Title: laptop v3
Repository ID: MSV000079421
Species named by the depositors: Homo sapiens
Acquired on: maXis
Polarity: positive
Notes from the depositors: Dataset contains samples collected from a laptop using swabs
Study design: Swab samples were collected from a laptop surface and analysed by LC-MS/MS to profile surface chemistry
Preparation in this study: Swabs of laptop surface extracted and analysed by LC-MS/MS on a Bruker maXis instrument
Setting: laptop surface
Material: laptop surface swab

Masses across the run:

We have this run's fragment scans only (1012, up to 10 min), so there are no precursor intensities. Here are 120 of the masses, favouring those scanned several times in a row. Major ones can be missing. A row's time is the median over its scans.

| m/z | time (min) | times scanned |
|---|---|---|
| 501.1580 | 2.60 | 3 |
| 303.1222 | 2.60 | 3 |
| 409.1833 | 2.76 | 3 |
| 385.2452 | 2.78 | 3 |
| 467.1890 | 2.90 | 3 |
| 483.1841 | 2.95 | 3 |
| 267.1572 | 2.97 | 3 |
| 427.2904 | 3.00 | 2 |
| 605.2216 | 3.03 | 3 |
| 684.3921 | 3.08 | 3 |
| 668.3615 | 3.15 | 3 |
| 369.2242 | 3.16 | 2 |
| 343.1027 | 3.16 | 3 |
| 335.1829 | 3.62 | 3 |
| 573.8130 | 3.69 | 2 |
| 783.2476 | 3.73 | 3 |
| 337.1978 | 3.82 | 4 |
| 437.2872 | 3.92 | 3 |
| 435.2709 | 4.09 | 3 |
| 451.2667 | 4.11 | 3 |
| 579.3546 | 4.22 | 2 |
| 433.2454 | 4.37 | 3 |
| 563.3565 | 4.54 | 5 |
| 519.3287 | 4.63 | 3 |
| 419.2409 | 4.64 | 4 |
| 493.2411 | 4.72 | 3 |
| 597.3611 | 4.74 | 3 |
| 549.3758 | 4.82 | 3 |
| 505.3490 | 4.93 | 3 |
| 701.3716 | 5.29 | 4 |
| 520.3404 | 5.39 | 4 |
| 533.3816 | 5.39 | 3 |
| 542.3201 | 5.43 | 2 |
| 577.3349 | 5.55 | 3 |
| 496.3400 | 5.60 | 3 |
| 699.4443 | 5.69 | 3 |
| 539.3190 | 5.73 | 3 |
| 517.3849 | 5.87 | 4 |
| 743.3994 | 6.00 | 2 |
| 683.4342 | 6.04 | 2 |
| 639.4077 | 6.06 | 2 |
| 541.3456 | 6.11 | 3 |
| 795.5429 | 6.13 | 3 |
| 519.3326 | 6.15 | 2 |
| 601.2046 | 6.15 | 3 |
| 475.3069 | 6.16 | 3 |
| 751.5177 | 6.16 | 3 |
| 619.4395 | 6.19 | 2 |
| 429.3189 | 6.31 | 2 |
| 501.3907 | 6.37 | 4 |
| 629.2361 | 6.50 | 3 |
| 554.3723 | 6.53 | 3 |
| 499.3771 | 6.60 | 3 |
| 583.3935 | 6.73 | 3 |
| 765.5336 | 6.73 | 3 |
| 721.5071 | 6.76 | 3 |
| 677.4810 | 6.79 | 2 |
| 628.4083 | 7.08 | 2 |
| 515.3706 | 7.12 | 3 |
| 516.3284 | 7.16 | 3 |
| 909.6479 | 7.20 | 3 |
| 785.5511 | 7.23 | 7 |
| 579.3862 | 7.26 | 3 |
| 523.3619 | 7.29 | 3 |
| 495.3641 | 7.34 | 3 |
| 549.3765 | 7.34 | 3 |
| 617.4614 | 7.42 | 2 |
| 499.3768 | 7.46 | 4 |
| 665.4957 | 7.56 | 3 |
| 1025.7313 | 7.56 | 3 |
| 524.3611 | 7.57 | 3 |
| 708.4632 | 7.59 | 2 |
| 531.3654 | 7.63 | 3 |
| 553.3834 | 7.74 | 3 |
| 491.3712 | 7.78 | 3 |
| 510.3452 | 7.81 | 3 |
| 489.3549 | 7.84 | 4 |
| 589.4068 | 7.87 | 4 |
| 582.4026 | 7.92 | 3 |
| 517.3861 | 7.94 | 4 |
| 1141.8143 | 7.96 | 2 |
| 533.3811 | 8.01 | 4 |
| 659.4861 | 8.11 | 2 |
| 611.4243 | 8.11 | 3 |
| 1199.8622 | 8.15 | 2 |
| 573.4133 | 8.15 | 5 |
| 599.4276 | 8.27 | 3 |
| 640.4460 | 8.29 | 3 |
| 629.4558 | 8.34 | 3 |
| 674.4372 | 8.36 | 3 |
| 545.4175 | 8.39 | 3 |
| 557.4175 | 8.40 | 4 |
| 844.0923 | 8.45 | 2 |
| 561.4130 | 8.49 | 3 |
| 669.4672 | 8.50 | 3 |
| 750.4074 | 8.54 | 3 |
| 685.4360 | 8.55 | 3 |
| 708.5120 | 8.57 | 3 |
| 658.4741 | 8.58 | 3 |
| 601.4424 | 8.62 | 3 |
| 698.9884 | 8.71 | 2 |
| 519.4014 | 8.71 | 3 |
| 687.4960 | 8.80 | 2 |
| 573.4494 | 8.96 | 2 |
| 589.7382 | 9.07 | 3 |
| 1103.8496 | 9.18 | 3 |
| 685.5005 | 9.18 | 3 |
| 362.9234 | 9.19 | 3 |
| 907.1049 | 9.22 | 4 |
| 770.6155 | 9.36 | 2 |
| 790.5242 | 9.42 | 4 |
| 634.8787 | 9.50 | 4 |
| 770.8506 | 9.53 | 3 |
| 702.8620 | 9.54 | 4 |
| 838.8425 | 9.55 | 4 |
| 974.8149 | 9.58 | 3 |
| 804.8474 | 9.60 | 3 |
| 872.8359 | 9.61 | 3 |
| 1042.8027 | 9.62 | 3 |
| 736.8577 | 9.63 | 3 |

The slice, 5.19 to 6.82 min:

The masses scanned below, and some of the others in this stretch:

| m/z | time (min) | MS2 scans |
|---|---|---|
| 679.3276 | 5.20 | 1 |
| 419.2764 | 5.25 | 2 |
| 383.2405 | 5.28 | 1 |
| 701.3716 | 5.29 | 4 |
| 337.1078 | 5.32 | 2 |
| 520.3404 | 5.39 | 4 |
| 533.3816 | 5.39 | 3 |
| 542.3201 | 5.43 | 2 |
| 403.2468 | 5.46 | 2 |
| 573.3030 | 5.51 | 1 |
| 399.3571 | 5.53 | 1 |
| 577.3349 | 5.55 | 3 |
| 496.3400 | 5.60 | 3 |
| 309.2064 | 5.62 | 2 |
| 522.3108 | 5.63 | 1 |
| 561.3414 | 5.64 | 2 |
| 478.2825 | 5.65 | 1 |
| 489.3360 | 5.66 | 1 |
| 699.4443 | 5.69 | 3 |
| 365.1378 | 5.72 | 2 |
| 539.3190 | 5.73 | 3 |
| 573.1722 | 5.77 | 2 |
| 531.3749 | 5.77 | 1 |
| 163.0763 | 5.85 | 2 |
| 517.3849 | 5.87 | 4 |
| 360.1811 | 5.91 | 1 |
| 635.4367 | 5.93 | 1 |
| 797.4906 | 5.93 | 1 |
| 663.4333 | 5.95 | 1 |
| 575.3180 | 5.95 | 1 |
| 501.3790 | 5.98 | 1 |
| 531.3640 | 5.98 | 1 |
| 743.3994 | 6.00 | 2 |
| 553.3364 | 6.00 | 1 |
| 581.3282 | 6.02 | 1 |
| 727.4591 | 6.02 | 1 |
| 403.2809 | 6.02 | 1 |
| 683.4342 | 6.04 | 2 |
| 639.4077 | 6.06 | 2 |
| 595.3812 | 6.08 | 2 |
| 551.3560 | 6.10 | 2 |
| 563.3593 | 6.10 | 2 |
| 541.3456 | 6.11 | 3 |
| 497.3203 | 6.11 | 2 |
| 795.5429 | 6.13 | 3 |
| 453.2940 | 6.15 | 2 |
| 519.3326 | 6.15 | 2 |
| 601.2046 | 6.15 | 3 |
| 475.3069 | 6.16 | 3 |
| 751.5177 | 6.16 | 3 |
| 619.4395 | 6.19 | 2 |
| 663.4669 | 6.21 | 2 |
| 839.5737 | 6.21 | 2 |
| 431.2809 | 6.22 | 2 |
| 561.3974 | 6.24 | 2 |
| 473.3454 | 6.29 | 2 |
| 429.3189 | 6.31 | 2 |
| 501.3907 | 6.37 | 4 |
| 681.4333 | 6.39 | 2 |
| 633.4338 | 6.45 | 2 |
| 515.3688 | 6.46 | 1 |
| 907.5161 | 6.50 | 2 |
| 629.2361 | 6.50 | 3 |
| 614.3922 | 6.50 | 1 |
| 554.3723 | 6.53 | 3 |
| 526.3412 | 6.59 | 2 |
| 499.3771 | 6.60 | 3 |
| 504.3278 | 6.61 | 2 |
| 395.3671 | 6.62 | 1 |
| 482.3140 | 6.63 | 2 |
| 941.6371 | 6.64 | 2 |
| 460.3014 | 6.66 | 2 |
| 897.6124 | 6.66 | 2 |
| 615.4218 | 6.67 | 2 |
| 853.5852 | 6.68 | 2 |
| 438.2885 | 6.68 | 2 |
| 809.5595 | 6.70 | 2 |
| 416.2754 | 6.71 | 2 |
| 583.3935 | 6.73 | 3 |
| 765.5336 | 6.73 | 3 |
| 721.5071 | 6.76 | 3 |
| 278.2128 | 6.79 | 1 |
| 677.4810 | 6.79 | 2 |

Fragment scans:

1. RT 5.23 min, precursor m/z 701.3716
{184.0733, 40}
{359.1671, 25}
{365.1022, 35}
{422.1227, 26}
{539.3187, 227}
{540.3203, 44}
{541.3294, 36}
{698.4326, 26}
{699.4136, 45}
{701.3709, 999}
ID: Mass differences fit C6H10O5 to 539.3187.

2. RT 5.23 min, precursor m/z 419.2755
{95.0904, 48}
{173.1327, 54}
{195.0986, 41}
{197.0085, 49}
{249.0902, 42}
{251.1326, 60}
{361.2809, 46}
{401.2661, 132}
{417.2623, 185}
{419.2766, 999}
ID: Mass differences fit H2O to 401.2661. Low-mass fragments fit 173.1327 C13H17+.

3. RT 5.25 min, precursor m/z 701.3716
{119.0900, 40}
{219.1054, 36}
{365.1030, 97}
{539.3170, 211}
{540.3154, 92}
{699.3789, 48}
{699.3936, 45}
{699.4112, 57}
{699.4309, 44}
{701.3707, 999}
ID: Mass differences fit C6H10O5 to 539.3170.

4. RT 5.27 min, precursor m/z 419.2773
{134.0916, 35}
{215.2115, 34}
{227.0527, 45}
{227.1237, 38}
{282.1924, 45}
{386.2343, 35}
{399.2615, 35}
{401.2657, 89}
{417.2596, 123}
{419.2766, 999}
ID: Mass differences fit H2O to 401.2657. Best ion formula, uncertain: C25H39O5+. This scan alone may not settle the call.

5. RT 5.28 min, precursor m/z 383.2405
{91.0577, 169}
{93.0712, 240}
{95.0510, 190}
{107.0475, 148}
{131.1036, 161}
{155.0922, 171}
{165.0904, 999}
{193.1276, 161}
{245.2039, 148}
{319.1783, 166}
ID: Low-mass fragments fit 155.0922 C6H11N4O+.

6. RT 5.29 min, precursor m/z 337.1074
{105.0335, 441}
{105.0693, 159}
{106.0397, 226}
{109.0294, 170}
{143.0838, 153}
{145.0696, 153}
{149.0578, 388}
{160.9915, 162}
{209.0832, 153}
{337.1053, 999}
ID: Low-mass fragments fit 106.0397 C5H4N3+, 105.0693 C8H9+.

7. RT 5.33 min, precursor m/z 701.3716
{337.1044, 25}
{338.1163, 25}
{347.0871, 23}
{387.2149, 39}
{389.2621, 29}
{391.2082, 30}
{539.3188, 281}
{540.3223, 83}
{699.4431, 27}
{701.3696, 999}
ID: Mass differences fit C6H10O5 to 539.3188. Best ion formula, uncertain: C33H58NaO14+. (p = 0.60)

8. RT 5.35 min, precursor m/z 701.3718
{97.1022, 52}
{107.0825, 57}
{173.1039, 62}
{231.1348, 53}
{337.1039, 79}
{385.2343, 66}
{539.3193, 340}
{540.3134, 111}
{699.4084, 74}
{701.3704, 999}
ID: Mass differences fit C6H10O5 to 539.3193. Low-mass fragments fit 97.1022 C7H13+.

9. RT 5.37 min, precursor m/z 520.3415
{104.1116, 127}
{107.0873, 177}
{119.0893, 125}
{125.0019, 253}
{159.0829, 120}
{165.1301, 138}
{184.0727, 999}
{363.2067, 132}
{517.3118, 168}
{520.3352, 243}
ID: The ion is C26H51NO7P+. This scan alone may not settle the call.

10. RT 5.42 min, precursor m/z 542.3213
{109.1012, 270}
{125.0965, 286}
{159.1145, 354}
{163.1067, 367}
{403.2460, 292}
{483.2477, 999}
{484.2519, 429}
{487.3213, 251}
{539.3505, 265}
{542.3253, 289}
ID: Mass differences fit C3H9N to 483.2477. A weak lead: LPC 18:2, C26H50NO7P, [M+Na]+. This scan alone may not settle the call. (p = 0.58)

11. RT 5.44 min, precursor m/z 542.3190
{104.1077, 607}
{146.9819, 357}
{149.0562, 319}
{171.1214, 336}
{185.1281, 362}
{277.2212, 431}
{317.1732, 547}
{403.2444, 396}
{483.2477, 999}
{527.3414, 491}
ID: Mass differences fit C3H9N to 483.2477. Best ion formula, uncertain: C26H50NNaO7P+. This scan alone may not settle the call.

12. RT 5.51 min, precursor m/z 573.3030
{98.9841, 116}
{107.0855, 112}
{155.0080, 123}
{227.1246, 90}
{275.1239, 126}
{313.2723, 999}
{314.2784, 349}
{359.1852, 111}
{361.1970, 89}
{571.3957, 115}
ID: A weak lead: LPI 16:0, C25H49O12P, [M+H]+. This scan alone may not settle the call. (p = 0.69)

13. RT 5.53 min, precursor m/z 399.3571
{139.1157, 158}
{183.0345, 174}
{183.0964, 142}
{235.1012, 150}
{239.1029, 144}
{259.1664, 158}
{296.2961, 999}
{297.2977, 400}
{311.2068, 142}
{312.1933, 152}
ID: Likely formula C23H46N2O3 ([M+H]+, ion C23H47N2O3+). Some main peaks are unassigned, so the spectrum may be mixed.

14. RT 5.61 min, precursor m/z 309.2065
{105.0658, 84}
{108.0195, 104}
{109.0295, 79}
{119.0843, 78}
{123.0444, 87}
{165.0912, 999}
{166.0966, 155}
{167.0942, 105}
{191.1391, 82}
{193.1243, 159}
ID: Likely formula C18H28O4 ([M+H]+, ion C18H29O4+). (p = 0.78)

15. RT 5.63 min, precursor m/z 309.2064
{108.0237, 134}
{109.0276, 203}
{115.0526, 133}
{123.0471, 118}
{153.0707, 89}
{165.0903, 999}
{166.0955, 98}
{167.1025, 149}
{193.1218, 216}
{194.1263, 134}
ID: Best ion formula, uncertain: C18H29O4+. (p = 0.88)

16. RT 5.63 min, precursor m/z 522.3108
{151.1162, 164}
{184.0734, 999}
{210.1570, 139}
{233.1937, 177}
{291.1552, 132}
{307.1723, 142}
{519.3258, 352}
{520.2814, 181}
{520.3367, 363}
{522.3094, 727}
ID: No annotation.

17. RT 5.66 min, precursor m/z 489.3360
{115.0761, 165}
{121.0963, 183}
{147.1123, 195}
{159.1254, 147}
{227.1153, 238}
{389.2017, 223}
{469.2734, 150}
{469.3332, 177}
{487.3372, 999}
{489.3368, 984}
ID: Low-mass fragments fit 147.1123 C6H15N2O2+, 121.0963 C4H13N2O2+, 115.0761 C6H11O2+.

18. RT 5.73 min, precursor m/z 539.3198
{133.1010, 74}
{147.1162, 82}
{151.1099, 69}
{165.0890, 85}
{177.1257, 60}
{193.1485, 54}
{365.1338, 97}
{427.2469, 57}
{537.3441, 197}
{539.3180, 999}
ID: Low-mass fragments fit 147.1162 C11H15+, 133.1010 C10H13+.

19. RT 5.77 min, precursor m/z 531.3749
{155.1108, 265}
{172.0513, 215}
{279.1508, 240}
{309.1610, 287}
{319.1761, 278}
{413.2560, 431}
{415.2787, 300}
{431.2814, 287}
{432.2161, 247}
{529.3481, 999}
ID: No annotation.

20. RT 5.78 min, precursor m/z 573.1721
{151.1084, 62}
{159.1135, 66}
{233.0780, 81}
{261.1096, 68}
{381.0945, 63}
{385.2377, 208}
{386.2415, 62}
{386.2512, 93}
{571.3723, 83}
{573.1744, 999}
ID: Not annotated.

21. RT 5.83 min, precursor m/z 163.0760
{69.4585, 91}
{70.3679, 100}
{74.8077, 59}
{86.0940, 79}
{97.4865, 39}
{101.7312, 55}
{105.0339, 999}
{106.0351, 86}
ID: Best ion formula, uncertain: C10H11O2+. (p = 0.64).
Candidates for C10H10O2 [M+H]+, with the chance of each:
Allyl benzoate, C=CCOC(=O)c1ccccc1: 35%
Benzoylacetone, CC(=O)CC(=O)c1ccccc1: 3%
something else: 62%

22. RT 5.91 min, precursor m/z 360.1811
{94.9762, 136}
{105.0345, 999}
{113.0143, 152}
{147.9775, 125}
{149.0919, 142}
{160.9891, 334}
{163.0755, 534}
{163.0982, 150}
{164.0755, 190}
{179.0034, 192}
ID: Likely formula C20H25NO5 ([M+H]+, ion C20H26NO5+).

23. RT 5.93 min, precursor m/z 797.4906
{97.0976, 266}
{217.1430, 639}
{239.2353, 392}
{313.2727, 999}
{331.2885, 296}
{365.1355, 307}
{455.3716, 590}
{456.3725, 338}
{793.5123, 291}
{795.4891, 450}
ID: No annotation.

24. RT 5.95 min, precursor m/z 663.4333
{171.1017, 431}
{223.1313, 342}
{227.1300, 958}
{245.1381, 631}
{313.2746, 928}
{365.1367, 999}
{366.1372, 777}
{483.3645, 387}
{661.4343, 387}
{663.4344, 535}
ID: No annotation.

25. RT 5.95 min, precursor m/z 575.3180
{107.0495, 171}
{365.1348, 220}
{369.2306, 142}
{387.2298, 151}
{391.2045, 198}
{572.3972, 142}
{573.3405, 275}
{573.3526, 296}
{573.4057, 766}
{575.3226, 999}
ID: Low-mass fragments fit 107.0495 C7H7O+.

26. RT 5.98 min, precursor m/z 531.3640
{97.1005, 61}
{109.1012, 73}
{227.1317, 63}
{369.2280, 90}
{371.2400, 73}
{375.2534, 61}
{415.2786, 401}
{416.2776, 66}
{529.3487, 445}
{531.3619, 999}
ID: Low-mass fragments fit 109.1012 C8H13+, 97.1005 C7H13+. Formula candidates: C27H51N2O8+, score 0.21.

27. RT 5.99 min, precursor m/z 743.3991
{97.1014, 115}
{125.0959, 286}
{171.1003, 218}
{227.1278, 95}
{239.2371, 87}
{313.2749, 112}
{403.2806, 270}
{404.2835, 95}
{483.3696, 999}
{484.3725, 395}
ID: Probably PI 25:1;O2, C34H63O15P, as [M+H]+. This scan alone may not settle the call. (p = 0.78)

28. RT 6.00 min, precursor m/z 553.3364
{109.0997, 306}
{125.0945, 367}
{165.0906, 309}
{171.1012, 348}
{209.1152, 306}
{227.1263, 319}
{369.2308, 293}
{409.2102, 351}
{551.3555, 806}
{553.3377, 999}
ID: Unassigned.

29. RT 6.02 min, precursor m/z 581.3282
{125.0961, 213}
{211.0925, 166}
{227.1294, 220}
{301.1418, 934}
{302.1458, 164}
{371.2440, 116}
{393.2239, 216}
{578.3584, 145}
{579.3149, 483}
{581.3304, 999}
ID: Best ion formula, uncertain: C29H50NaO10+.

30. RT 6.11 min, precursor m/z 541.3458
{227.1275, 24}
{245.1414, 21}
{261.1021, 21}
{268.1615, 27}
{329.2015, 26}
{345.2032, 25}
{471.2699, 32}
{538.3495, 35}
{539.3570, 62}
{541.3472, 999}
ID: No confident match or formula.

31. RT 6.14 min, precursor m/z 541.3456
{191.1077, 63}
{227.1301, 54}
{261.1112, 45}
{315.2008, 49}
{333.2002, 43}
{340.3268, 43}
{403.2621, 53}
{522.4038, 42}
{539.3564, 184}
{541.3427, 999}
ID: Not annotated.

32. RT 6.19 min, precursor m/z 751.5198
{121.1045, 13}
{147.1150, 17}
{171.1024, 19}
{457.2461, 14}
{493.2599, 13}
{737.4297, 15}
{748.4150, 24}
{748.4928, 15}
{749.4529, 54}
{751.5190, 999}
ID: Low-mass fragments fit 171.1024 C9H15O3+.

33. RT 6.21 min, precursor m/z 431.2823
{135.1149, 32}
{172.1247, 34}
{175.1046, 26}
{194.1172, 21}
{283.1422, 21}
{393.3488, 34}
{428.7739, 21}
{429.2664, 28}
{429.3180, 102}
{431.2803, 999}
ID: Not annotated.

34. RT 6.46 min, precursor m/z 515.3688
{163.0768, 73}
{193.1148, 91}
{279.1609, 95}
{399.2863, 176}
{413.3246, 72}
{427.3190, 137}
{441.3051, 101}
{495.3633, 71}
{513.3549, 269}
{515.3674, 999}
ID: Mass differences fit HF to 495.3633.

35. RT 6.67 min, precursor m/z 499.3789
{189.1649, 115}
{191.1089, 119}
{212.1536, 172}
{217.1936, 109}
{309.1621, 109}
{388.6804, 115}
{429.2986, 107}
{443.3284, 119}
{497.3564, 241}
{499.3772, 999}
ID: Best ion formula, uncertain: C32H51O4+.

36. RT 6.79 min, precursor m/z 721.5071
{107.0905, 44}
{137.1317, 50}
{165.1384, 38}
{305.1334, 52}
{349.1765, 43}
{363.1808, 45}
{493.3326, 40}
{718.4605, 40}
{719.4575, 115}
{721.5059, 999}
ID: Low-mass fragments fit 165.1384 C10H17N2+, 137.1317 C10H17+.

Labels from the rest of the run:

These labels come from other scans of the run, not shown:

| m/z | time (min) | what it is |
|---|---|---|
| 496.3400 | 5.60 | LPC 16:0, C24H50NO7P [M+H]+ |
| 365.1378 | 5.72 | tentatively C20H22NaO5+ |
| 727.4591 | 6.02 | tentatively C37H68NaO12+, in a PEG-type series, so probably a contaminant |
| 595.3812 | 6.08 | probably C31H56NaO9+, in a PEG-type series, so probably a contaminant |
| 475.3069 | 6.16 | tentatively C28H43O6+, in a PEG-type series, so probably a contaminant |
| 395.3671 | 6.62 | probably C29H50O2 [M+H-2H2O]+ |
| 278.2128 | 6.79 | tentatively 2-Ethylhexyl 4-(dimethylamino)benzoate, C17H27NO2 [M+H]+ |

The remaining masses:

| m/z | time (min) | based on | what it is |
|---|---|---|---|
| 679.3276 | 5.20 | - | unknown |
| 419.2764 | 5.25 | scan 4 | tentatively C25H39O5+ |
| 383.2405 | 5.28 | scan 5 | unknown |
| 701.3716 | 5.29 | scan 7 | tentatively C33H58NaO14+ |
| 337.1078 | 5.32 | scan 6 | unknown |
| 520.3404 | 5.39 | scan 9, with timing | probably [M+H]+ of the molecule that gives 542.3201 (tentatively LPC 18:2) |
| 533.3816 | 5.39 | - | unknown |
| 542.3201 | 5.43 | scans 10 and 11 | tentatively LPC 18:2, C26H50NO7P [M+Na]+ |
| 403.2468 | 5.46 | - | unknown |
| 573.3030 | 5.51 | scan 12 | tentatively LPI 16:0, C25H49O12P [M+H]+ |
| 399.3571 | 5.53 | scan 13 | probably C23H46N2O3 [M+H]+ (the spectrum may be mixed) |
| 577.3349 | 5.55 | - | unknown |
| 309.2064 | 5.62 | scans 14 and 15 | probably C18H28O4 [M+H]+ |
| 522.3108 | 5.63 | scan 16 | unknown |
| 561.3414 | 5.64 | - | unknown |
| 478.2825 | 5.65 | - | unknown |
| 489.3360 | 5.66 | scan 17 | unknown |
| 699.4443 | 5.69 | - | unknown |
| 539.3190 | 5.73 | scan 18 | unknown |
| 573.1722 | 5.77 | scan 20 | unknown |
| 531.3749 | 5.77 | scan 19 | unknown |
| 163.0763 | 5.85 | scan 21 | tentatively C10H11O2+ |
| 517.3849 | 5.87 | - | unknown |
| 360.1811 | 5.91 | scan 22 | probably C20H25NO5 [M+H]+ |
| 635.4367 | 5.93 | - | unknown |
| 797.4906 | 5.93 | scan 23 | unknown |
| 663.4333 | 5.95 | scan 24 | unknown |
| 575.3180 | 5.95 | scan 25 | unknown |
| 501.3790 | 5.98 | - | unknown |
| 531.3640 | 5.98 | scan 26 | unknown |
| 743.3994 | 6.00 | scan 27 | likely PI 25:1;O2, C34H63O15P [M+H]+ |
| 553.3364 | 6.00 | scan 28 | unknown |
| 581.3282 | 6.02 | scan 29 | tentatively C29H50NaO10+ |
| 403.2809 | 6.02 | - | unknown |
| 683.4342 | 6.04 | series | likely a PEG-type polymer or detergent, one of a series 44.026 Da apart in neutral mass |
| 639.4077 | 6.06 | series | likely a PEG-type polymer or detergent, one of a series 44.026 Da apart in neutral mass |
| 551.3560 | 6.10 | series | likely a PEG-type polymer or detergent, one of a series 44.026 Da apart in neutral mass |
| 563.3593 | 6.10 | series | likely a PEG-type polymer or detergent, one of a series 44.026 Da apart in neutral mass |
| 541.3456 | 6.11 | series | likely a PEG-type polymer or detergent, one of a series 44.026 Da apart in neutral mass |
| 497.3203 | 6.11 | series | likely a PEG-type polymer or detergent, one of a series 44.026 Da apart in neutral mass |
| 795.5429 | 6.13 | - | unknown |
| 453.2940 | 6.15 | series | likely a PEG-type polymer or detergent, one of a series 44.026 Da apart in neutral mass |
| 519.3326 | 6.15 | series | likely a PEG-type polymer or detergent, one of a series 44.026 Da apart in neutral mass |
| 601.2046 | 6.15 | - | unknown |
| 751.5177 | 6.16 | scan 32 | unknown |
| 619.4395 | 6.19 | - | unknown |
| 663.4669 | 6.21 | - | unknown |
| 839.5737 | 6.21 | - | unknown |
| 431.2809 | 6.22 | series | likely a PEG-type polymer or detergent, one of a series 44.026 Da apart in neutral mass |
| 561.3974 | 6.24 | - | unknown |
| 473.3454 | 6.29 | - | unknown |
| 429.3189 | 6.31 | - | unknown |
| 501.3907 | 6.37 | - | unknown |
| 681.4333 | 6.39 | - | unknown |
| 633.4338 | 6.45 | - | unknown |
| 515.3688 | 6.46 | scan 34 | unknown |
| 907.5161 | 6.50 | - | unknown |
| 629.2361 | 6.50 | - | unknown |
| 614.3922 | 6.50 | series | likely a PEG-type polymer or detergent, one of a series 44.026 Da apart in neutral mass |
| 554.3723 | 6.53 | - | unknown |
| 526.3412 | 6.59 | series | likely a PEG-type polymer or detergent, one of a series 44.026 Da apart in neutral mass |
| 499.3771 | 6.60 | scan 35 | tentatively C32H51O4+ |
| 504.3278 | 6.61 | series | likely a PEG-type polymer or detergent, one of a series 44.026 Da apart in neutral mass |
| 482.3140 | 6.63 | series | likely a PEG-type polymer or detergent, one of a series 44.026 Da apart in neutral mass |
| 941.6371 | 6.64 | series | likely a PEG-type polymer or detergent, one of a series 44.026 Da apart in neutral mass |
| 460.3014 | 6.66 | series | likely a PEG-type polymer or detergent, one of a series 44.026 Da apart in neutral mass |
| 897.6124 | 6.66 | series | likely a PEG-type polymer or detergent, one of a series 44.026 Da apart in neutral mass |
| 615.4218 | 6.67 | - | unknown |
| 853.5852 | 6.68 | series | likely a PEG-type polymer or detergent, one of a series 44.026 Da apart in neutral mass |
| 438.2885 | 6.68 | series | likely a PEG-type polymer or detergent, one of a series 44.026 Da apart in neutral mass |
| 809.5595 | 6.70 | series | likely a PEG-type polymer or detergent, one of a series 44.026 Da apart in neutral mass |
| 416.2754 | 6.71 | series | likely a PEG-type polymer or detergent, one of a series 44.026 Da apart in neutral mass |
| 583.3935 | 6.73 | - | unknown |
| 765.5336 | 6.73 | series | likely a PEG-type polymer or detergent, one of a series 44.026 Da apart in neutral mass |
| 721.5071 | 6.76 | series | likely a PEG-type polymer or detergent, one of a series 44.026 Da apart in neutral mass |
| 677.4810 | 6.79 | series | likely a PEG-type polymer or detergent, one of a series 44.026 Da apart in neutral mass |

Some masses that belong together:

- At 5.43 min, 2 masses probably come from one molecule, tentatively LPC 18:2 (C26H50NO7P): 542.3201 [M+Na]+ and 520.3404 [M+H]+.